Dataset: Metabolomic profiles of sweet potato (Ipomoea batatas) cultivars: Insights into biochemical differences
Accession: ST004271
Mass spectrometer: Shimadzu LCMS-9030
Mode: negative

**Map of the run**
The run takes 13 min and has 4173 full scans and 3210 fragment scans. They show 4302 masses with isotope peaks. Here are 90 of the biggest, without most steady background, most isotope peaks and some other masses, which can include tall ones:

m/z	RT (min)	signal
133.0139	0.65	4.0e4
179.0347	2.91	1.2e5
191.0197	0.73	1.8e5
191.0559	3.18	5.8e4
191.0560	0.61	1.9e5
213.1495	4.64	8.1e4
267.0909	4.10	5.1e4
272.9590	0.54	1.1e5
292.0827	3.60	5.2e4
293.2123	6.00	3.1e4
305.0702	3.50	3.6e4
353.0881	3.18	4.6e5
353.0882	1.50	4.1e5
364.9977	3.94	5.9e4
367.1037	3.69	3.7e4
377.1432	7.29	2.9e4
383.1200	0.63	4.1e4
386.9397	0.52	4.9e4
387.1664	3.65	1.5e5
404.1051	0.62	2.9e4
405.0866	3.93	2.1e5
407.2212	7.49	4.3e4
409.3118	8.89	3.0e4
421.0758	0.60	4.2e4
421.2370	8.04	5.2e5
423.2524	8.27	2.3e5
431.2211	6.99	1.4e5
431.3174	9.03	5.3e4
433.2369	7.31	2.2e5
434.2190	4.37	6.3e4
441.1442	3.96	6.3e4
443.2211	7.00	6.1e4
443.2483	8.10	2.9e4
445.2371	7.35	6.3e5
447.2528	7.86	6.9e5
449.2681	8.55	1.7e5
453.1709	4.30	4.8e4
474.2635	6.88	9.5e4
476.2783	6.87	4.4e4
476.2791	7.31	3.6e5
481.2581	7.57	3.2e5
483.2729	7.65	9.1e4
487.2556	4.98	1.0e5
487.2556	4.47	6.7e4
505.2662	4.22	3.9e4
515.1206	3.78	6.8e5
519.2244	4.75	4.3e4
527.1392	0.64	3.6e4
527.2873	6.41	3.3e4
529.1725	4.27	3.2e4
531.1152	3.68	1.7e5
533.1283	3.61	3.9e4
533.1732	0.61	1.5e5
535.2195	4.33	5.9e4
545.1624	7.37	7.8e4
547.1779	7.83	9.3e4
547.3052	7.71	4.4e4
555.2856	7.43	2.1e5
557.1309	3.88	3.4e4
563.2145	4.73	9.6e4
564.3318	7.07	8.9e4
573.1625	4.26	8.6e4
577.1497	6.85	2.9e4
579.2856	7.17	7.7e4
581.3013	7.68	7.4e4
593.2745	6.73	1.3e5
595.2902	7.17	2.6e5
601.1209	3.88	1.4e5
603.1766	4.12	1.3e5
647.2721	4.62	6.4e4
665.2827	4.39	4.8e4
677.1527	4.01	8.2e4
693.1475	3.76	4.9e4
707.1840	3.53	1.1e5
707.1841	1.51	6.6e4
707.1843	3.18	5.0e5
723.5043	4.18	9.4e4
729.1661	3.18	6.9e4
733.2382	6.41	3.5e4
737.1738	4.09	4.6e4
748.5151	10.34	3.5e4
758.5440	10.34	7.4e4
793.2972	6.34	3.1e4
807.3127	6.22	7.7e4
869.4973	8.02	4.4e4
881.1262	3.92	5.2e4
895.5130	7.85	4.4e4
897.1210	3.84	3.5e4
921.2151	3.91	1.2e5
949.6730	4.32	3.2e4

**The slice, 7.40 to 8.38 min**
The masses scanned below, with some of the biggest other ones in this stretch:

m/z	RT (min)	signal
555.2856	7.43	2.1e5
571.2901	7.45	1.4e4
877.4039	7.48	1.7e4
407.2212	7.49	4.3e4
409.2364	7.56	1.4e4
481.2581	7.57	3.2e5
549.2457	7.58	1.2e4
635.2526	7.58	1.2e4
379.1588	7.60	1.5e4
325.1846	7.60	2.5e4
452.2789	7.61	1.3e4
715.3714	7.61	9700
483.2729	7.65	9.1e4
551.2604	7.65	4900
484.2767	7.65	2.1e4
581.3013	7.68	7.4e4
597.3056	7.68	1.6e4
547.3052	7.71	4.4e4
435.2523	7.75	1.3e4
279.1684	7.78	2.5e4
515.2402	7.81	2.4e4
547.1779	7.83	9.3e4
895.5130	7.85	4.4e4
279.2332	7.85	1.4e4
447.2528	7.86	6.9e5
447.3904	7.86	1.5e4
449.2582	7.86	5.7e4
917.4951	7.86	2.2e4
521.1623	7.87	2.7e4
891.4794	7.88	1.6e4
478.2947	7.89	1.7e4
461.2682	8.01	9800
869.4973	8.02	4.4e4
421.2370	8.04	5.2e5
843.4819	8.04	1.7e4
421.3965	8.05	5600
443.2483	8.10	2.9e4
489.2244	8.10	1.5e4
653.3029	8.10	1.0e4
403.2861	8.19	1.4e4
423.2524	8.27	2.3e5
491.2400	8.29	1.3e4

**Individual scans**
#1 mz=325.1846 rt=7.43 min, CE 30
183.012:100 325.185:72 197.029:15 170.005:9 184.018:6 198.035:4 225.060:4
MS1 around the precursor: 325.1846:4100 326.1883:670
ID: [M-H]- of C18H30O3S; a weak lead is 4-dodecan-6-ylbenzenesulfonic acid, CCCCCCC(CCCCC)c1ccc(S(=O)(=O)O)cc1 or something close to it. Likely class: Benzene and substituted derivatives.
Peak assignments: 325.185: precursor; 183.012: C8H7O3S-

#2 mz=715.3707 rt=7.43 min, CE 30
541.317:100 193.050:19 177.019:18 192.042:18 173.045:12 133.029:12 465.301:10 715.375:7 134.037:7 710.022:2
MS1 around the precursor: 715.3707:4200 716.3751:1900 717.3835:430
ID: Candidate ion formulas, none certain: C39H55O12- 0.36.

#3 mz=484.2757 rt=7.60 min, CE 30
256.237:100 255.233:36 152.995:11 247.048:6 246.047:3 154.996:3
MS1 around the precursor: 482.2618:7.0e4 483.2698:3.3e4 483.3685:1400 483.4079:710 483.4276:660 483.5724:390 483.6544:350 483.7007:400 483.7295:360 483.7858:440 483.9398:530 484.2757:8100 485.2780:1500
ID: Ion formula C22H44O9P-; adduct and structure open. The selected precursor is its M+1 isotope peak.

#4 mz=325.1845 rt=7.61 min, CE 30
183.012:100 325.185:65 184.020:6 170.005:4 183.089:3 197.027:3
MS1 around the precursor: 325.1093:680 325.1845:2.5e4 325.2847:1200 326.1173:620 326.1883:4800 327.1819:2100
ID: [M-H]- of C18H30O3S; a weak lead is 4-dodecan-6-ylbenzenesulfonic acid, CCCCCCC(CCCCC)c1ccc(S(=O)(=O)O)cc1 or something close to it. Likely class: Benzene and substituted derivatives.
Peak assignments: 325.185: precursor; 183.012: C8H7O3S-

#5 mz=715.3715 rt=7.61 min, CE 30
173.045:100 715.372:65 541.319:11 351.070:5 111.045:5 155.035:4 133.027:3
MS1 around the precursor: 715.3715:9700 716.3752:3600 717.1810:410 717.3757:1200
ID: Candidate ion formulas, none certain: C39H55O12- 0.68. The first would be C39H56O12 as [M-H]-. Assuming C39H55O12-: fragments: 541.319 C32H45O7-, 351.070 C16H15O9-, 173.045 C7H9O5-, 155.035 C7H7O4-, 111.045 C6H7O2-.

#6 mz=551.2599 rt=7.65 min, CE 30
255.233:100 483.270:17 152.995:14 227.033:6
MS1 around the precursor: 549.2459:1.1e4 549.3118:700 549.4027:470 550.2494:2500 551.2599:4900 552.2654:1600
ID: Likely the lipid LPG 16:0 (C22H45O9P, [M-H+HCOONa]-). This ion alone may not settle the call.
Peak assignments: 255.233: C16H31O2-

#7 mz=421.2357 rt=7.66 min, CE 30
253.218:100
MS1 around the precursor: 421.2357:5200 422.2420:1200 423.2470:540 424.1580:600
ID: C20H38O7P-; most likely C20H39O7P as [M-H]-. No structure assigned. Likely class: Glycerophospholipids. This scan alone may not settle the call.
Structure candidates for C20H39O7P [M-H]-, most likely first: CCCCCCC=CCCCCCCCC(=O)OCC(O)COP(=O)(O)OC (in silico) (16%); CCCCCCC=CCCCCCCCC(=O)OC(CO)COP(=O)(O)OC (in silico) (3%); none of these (81%)
Peak assignments: 253.218: C16H29O2-

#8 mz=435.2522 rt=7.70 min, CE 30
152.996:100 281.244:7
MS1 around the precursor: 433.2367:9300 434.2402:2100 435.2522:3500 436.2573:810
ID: C21H40O7P-; most likely C21H41O7P as [M-H]-. No structure assigned. Likely class: Glycerophospholipids.
Peak assignments: 152.996: C3H6O5P-

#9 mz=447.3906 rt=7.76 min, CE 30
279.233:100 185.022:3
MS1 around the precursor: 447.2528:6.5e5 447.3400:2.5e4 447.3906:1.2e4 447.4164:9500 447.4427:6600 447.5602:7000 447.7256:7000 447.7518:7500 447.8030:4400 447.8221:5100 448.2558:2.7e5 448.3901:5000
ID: Reads as multiply charged ion. This ion alone may not settle the call. The spectrum may be mixed.

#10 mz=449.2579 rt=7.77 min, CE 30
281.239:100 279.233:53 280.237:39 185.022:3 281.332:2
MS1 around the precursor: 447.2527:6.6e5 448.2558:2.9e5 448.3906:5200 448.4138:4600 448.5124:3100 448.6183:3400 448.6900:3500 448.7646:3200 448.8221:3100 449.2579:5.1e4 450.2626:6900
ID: C22H40O7P-; most likely C22H41O7P as [M-H]-. No structure assigned. The selected precursor is its M+2 isotope peak.

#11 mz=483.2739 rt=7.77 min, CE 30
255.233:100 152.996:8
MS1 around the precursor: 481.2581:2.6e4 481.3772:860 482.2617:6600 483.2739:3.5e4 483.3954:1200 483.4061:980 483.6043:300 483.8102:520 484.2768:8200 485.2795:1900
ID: Comes out with scan 6, and together they fit one molecule, C22H45O9P, as [M-H+HCOONa]- there and [M-H]- here. Tentatively the lipid LPG 16:0 (C22H45O9P, [M-H]-).
Peak assignments: 255.233: C16H31O2-; 152.996: C3H6O5P-

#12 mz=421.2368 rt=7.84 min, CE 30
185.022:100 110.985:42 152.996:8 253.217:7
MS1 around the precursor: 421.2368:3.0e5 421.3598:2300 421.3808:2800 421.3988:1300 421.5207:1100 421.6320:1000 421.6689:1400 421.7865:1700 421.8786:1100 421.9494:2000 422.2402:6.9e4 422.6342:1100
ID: C20H38O7P-; most likely C20H39O7P as [M-H]-. No structure assigned. Likely class: Glycerophospholipids.
Structure candidates for C20H39O7P [M-H]-, most likely first: CCCCCCC=CCCCCCCCC(=O)OCC(O)COP(=O)(O)OC (in silico) (17%); none of these (83%)
Peak assignments: 253.217: C16H29O2-; 185.022: C4H10O6P-; 152.996: C3H6O5P-; 110.985: CH4O4P-

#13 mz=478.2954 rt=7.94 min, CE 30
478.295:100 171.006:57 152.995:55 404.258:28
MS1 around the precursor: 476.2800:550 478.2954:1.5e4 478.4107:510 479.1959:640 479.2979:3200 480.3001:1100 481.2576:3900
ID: Ion formula C23H45NO7P-; adduct and structure open.
Peak assignments: 478.295: precursor; 404.258: C20H39NO5P- (C3H6O2 lost); 171.006: C3H8O6P-; 152.995: C3H6O5P-

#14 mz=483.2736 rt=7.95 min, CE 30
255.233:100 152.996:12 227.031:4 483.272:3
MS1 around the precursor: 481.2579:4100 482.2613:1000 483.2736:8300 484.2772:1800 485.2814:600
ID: This mass peaks at the same time as that of scan 6, and together they fit one molecule, C22H45O9P, as [M-H+HCOONa]- there and [M-H]- here. lysophosphatidylglycerol; LPG 16:0; C22H45O9P; [M-H]-. Branching and the place of the chain on the backbone are not determined.
Peak assignments: 483.272: precursor; 255.233: C16H31O2-; 152.996: C3H6O5P-

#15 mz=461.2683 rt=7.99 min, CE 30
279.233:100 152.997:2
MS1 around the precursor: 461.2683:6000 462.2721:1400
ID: C23H42O7P-; most likely C23H43O7P as [M-H]-. No structure assigned. Likely class: Glycerophospholipids.
Structure candidates for C23H43O7P [M-H]-, most likely first: CCCCCC=CCC=CCCCCCCCC(=O)OCC(O)COP(=O)(O)OCC (50%); CCCCCC=CCC=CCCCCCCCC(=O)OC(CO)COP(=O)(O)OCC (in silico) (4%); none of these (46%)
Peak assignments: 279.233: C18H31O2-

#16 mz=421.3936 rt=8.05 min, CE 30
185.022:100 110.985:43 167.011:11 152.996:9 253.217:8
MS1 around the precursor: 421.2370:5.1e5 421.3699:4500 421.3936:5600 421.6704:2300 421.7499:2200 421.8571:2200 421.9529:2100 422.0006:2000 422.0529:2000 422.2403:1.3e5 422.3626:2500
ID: Reads as multiply charged ion. This ion alone may not settle the call. The spectrum may be mixed.

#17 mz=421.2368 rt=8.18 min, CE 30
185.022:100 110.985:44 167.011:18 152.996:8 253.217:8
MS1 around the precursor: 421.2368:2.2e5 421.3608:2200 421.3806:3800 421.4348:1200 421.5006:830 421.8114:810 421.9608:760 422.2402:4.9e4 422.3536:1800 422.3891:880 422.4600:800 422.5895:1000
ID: C20H38O7P-; most likely C20H39O7P as [M-H]-. No structure assigned. Likely class: Glycerophospholipids.
Structure candidates for C20H39O7P [M-H]-, most likely first: CCCCCCC=CCCCCCCCC(=O)OCC(O)COP(=O)(O)OC (in silico) (17%); none of these (83%)
Peak assignments: 253.217: C16H29O2-; 185.022: C4H10O6P-; 167.011: C4H8O5P-; 152.996: C3H6O5P-; 110.985: CH4O4P-

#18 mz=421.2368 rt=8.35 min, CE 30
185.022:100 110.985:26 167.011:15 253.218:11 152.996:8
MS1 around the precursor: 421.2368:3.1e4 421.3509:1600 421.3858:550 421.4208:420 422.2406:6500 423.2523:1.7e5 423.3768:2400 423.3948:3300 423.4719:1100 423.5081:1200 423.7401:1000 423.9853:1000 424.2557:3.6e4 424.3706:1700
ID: C20H38O7P-; most likely C20H39O7P as [M-H]-. No structure assigned. Likely class: Glycerophospholipids.
Structure candidates for C20H39O7P [M-H]-, most likely first: CCCCCCC=CCCCCCCCC(=O)OCC(O)COP(=O)(O)OC (in silico) (17%); none of these (83%)
Peak assignments: 253.218: C16H29O2-; 185.022: C4H10O6P-; 167.011: C4H8O5P-; 152.996: C3H6O5P-; 110.985: CH4O4P-

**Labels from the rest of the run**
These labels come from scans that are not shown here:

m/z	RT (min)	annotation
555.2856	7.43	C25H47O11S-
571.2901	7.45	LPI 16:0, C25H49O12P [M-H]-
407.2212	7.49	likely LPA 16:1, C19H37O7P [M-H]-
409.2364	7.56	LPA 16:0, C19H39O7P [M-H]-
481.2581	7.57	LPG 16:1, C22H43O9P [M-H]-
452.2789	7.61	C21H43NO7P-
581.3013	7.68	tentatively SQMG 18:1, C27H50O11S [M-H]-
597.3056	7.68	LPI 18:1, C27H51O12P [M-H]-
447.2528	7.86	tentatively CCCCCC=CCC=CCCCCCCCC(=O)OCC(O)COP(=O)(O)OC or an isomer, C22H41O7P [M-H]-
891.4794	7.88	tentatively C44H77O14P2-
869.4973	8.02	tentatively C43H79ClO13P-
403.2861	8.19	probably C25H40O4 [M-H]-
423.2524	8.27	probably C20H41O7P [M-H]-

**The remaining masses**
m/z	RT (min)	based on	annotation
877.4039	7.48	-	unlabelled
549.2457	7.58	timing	probably [M-H+HCOONa]- of the molecule that gives 481.2581 (LPG 16:1)
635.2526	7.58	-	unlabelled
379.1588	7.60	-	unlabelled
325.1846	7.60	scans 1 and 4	tentatively 4-dodecan-6-ylbenzenesulfonic acid or an isomer, C18H30O3S [M-H]-, usually a lab contaminant
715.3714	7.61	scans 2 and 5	unlabelled
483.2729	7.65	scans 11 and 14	LPG 16:0, C22H45O9P [M-H]-
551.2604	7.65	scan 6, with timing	probably [M-H+HCOONa]- of the molecule that gives 483.2729 (LPG 16:0)
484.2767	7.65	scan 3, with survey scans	probably an isotope peak of 483.2729
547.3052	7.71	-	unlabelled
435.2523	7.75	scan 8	probably C21H41O7P [M-H]-
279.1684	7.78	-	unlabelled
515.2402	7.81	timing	probably [M-H+HCOONa]- of the molecule that gives 447.2528 (tentatively CCCCCC=CCC=CCCCCCCCC(=O)OCC(O)COP(=O)(O)OC or an isomer)
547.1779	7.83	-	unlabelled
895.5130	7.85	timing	probably [2M-H]- of the molecule that gives 447.2528 (tentatively CCCCCC=CCC=CCCCCCCCC(=O)OCC(O)COP(=O)(O)OC or an isomer)
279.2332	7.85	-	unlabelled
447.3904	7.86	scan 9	probably a multiply charged ion
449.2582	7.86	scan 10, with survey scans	probably an isotope peak of 447.2528
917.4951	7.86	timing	probably [2M+Na-2H]- of the molecule that gives 447.2528 (tentatively CCCCCC=CCC=CCCCCCCCC(=O)OCC(O)COP(=O)(O)OC or an isomer)
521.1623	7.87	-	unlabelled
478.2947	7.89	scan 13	C23H45NO7P-
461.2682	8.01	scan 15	probably C23H43O7P [M-H]-
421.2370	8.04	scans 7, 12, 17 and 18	probably C20H39O7P [M-H]-
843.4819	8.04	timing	probably [2M-H]- of the molecule that gives 421.2370 (C20H39O7P)
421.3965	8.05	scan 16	probably a multiply charged ion
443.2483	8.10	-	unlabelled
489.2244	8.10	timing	probably [M-H+HCOONa]- of the molecule that gives 421.2370 (C20H39O7P)
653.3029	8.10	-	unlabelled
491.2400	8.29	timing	probably [M-H+HCOONa]- of the molecule that gives 423.2524 (C20H41O7P)

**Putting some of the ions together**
- At 7.57 min, 2 masses probably come from one molecule, LPG 16:1 (C22H43O9P): 481.2581 [M-H]- and 549.2457 [M-H+HCOONa]-.
- At 7.65 min, 2 masses probably come from one molecule, LPG 16:0 (C22H45O9P): 483.2729 [M-H]- and 551.2604 [M-H+HCOONa]-.
- At 7.86 min, 4 masses probably come from one molecule, tentatively CCCCCC=CCC=CCCCCCCCC(=O)OCC(O)COP(=O)(O)OC or an isomer (C22H41O7P): 447.2528 [M-H]-, 515.2402 [M-H+HCOONa]-, 895.5130 [2M-H]- and 917.4951 [2M+Na-2H]-.
- At 8.04 min, 3 masses probably come from one molecule, C20H39O7P: 421.2370 [M-H]-, 489.2244 [M-H+HCOONa]- and 843.4819 [2M-H]-.
- At 8.27 min, 2 masses probably come from one molecule, C20H41O7P: 423.2524 [M-H]- and 491.2400 [M-H+HCOONa]-.